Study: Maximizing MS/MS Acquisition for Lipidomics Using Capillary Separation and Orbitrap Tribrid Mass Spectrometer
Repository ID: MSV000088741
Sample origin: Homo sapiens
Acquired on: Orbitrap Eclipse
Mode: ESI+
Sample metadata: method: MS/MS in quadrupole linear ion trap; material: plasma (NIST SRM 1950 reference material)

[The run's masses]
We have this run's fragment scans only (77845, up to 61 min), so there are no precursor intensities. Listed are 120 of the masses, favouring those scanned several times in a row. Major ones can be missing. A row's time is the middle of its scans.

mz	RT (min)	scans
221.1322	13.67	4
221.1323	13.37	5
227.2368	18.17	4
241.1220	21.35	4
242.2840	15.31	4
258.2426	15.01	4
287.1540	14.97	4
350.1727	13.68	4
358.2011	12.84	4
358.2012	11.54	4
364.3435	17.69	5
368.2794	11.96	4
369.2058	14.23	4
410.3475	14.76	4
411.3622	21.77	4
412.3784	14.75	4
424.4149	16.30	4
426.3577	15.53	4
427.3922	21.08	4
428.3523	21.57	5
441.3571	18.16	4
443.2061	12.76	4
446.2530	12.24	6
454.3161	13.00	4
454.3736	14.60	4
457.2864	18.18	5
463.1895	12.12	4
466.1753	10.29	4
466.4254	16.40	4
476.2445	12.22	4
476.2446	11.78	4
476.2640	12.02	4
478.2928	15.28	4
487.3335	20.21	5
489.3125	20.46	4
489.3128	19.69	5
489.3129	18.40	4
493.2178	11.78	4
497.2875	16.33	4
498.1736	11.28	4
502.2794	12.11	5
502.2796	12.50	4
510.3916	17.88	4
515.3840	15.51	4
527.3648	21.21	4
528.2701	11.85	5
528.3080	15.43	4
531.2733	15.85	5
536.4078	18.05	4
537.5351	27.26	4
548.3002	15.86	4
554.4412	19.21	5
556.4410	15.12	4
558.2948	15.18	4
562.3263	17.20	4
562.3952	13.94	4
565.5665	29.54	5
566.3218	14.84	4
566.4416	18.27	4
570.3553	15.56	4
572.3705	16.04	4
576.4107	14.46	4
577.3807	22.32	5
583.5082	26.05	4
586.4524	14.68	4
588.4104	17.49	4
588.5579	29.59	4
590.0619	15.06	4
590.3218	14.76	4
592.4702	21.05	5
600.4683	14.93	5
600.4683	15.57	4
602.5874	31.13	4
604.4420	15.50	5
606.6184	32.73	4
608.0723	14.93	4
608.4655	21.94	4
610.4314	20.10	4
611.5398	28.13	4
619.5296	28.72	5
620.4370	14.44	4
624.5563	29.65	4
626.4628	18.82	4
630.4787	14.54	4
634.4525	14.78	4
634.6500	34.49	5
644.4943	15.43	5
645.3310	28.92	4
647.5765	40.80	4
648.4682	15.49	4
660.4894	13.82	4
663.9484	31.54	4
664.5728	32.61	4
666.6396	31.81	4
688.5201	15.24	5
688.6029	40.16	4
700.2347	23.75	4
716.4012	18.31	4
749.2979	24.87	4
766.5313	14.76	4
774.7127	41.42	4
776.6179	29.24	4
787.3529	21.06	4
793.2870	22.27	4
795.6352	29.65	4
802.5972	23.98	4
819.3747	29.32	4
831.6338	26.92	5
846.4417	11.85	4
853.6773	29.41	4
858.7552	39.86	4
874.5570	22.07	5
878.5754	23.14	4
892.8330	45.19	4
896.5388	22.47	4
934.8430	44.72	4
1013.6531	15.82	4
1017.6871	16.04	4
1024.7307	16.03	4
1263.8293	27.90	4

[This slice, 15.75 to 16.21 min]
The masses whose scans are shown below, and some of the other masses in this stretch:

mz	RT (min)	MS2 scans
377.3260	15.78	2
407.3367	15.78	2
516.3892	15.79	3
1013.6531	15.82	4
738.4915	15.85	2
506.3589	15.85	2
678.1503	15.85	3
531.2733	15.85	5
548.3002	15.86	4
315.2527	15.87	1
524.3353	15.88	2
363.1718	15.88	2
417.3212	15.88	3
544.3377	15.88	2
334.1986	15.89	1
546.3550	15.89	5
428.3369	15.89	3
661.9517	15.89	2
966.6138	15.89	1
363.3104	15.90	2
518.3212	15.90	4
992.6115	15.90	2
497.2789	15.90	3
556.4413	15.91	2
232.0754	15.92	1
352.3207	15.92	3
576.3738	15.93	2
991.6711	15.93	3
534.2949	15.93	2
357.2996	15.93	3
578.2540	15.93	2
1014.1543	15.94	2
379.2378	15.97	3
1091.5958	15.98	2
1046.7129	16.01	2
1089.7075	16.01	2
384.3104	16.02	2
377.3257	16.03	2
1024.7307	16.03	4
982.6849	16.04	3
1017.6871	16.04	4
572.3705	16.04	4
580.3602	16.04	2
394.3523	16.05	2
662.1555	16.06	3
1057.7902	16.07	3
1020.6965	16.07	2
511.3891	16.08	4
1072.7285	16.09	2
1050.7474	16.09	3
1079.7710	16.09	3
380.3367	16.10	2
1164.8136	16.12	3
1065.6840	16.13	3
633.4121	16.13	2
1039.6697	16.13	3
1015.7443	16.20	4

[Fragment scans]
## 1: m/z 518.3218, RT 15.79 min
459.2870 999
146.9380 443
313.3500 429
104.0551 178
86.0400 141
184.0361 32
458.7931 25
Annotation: Composition C24H50NNaO7P+; not identified further. A better scan would help confirm this.

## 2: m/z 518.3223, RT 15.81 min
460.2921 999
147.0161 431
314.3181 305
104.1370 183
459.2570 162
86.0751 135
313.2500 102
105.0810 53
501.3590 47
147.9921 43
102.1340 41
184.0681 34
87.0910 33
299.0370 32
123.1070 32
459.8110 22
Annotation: A weak lead: LPC 16:0, C24H50NO7P, [M+Na]+. A better scan would help confirm this.

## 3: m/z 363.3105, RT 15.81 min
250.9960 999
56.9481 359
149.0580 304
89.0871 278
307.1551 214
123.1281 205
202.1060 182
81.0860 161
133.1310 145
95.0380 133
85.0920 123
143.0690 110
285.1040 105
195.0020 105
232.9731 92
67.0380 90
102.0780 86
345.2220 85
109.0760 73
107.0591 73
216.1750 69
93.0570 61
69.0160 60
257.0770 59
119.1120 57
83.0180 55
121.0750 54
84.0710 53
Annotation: Composition C20H43O5+; not identified further. A better scan would help confirm this. Much of the strong signal is not assigned to this ion.

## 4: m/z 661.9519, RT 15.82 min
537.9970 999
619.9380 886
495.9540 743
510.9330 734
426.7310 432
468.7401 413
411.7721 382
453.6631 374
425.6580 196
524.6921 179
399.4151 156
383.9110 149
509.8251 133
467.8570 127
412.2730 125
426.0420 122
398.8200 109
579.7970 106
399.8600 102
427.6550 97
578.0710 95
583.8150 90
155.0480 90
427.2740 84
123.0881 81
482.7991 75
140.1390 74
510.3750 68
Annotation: Likely inorganic or metal-containing ion.

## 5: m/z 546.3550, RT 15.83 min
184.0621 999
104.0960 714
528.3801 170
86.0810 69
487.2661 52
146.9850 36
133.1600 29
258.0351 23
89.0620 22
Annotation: Composition C28H53NO7P+; not identified further. A better scan would help confirm this.

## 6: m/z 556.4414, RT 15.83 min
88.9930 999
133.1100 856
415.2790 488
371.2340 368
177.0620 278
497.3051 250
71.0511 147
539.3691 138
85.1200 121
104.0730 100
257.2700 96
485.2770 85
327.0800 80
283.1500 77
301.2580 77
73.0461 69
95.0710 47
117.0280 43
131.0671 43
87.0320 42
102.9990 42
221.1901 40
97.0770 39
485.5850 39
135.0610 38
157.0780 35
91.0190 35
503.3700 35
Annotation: Composition C28H62NO9+; not identified further. A better scan would help confirm this. Much of the strong signal is not assigned to this ion.

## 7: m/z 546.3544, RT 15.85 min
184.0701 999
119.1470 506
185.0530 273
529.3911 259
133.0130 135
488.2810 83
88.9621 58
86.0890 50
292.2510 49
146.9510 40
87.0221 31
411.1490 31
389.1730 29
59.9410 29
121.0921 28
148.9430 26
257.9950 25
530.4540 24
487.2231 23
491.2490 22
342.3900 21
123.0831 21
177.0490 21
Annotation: Ion formula probably C28H53NO7P+. A better scan would help confirm this.

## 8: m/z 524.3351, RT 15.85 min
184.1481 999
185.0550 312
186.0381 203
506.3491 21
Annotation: Ion formula probably C25H51NO8P+. A better scan would help confirm this. Much of the strong signal is not assigned to this ion.

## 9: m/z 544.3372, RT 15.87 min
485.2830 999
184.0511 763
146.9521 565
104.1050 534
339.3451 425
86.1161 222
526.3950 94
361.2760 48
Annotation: Composition C26H52NNaO7P+; not identified further. A better scan would help confirm this.

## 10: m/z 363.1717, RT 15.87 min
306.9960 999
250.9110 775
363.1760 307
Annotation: Composition C20H28O4P+; not identified further. A better scan would help confirm this. Much of the strong signal is not assigned to this ion.

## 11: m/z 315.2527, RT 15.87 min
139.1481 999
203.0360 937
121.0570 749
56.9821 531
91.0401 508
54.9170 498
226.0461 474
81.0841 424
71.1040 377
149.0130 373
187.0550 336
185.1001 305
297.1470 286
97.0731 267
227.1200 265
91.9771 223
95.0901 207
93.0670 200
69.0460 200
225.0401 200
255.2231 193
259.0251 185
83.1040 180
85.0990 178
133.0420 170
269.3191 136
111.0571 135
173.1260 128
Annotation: Ion formula probably C18H35O4+. Much of the strong signal is not assigned to this ion.

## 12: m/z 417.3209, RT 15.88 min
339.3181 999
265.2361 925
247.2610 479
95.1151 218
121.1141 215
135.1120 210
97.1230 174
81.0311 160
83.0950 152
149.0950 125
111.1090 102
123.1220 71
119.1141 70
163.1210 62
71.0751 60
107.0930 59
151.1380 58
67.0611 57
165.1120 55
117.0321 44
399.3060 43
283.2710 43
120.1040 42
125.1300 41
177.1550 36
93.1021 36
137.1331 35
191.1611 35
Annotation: Composition C23H45O6+; not identified further. A better scan would help confirm this. Much of the strong signal is not assigned to this ion.

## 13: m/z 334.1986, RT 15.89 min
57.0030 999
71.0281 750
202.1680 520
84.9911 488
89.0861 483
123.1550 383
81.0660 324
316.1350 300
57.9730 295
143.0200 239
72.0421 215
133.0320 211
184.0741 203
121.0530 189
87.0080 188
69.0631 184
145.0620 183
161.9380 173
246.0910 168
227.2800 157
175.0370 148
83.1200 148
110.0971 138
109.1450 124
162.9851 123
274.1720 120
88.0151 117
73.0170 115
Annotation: Unassigned.

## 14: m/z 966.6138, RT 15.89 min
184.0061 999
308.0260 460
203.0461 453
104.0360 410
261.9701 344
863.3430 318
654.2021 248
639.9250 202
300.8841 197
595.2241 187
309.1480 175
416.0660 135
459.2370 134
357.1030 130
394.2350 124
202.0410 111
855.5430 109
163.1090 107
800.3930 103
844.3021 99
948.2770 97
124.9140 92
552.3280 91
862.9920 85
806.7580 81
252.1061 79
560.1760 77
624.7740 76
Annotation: Ion formula probably C56H90NO8P2+. This ion alone may not settle the call.
Annotated peaks: 855.5430 C50H81O7P2+; 595.2241 C32H39NO6P2+•; 309.1480 C20H21O3+; 203.0461 C8H12O4P+

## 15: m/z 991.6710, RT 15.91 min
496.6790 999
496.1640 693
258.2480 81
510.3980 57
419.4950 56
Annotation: Composition C48H101N2O14P2+; not identified further. A better scan would help confirm this. Much of the strong signal is not assigned to this ion.

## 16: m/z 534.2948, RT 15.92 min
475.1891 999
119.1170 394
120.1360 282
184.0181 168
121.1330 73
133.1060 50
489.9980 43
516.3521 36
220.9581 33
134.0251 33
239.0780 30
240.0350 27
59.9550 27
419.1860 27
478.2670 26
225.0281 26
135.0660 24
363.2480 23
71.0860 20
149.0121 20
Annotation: Composition C24H50KNO7P+; not identified further. A better scan would help confirm this. Much of the strong signal is not assigned to this ion.

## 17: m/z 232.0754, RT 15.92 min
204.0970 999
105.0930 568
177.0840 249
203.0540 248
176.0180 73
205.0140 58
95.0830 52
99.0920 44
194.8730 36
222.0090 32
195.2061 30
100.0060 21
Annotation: Ion formula probably C16H10NO+. This ion alone may not settle the call. Much of the strong signal is not assigned to this ion.

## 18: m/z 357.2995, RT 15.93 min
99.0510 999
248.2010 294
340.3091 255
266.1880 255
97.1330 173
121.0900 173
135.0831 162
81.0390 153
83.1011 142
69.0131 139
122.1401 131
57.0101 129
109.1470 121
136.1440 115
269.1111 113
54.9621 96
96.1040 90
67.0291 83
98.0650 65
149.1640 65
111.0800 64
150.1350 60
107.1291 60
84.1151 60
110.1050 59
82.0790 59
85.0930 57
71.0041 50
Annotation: Ion formula probably C21H41O4+. A better scan would help confirm this. Much of the strong signal is not assigned to this ion.

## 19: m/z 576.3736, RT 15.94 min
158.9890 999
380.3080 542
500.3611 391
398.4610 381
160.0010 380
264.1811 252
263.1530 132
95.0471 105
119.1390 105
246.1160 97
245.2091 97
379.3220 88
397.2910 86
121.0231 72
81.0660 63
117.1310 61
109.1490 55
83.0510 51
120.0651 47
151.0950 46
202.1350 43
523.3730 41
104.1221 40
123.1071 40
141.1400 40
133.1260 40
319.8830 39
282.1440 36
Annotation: Composition C29H54NO10+; not identified further. A better scan would help confirm this.

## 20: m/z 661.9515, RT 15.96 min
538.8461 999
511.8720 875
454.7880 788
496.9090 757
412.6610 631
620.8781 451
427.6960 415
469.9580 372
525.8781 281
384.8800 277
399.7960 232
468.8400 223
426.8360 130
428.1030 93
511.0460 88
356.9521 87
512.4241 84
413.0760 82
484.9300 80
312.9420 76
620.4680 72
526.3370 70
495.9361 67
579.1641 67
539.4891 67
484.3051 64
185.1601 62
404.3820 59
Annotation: Likely inorganic or metal-containing ion.

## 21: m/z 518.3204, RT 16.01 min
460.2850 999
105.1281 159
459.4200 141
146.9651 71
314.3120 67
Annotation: Ion formula probably C24H50NNaO7P+. A better scan would help confirm this.

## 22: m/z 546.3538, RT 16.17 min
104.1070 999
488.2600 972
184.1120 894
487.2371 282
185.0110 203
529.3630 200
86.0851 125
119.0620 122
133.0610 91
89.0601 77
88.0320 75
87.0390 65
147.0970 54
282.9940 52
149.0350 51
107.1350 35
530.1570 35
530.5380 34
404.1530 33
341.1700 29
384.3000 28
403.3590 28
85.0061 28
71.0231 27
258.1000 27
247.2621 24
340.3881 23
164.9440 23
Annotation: A weak lead: LPC 18:0, C26H54NO7P, [M+Na]+.
Annotated peaks: 184.1120 C13H14N+; 104.1070 C5H14NO+

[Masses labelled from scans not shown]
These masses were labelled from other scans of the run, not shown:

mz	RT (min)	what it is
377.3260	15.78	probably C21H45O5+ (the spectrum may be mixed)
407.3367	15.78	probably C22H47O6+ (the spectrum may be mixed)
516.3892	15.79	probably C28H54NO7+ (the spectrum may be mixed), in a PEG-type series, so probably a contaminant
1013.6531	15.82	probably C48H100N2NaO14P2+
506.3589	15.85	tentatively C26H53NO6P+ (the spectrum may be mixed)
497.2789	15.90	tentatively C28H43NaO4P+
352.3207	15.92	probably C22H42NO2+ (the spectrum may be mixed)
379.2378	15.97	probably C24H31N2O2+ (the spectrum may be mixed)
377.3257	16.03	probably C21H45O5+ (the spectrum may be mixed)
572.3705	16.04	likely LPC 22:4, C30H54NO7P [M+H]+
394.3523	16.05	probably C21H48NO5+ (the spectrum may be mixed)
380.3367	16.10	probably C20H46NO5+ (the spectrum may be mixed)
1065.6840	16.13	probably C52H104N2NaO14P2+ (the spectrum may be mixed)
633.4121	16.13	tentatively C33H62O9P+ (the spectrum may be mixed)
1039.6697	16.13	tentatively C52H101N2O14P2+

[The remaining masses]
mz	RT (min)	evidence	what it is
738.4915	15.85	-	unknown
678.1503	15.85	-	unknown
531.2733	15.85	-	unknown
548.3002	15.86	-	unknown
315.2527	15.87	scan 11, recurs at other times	tentatively C18H35O4+ (the spectrum may be mixed) (perhaps background, or a peak's tail)
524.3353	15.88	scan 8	tentatively C25H51NO8P+ (the spectrum may be mixed)
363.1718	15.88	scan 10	probably C20H28O4P+ (the spectrum may be mixed)
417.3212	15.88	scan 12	probably C23H45O6+ (the spectrum may be mixed)
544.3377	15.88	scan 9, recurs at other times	probably C26H52NNaO7P+ (perhaps background, or a peak's tail)
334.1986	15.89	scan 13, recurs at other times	unknown (perhaps background, or a peak's tail)
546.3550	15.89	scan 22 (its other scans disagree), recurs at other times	tentatively LPC 18:0, C26H54NO7P [M+Na]+ (perhaps background, or a peak's tail)
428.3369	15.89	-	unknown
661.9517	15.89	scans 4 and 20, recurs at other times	probably an inorganic or metal-containing ion (perhaps background, or a peak's tail)
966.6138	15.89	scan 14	tentatively C56H90NO8P2+
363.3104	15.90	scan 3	probably C20H43O5+ (the spectrum may be mixed)
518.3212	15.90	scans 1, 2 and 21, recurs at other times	tentatively LPC 16:0, C24H50NO7P [M+Na]+ (perhaps background, or a peak's tail)
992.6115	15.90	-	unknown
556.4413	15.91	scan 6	probably C28H62NO9+ (the spectrum may be mixed)
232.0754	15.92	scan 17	tentatively C16H10NO+ (the spectrum may be mixed)
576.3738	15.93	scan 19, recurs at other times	probably C29H54NO10+ (perhaps background, or a peak's tail)
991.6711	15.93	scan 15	probably C48H101N2O14P2+ (the spectrum may be mixed)
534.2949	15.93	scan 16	probably C24H50KNO7P+ (the spectrum may be mixed)
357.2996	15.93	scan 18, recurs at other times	tentatively C21H41O4+ (the spectrum may be mixed) (perhaps background, or a peak's tail)
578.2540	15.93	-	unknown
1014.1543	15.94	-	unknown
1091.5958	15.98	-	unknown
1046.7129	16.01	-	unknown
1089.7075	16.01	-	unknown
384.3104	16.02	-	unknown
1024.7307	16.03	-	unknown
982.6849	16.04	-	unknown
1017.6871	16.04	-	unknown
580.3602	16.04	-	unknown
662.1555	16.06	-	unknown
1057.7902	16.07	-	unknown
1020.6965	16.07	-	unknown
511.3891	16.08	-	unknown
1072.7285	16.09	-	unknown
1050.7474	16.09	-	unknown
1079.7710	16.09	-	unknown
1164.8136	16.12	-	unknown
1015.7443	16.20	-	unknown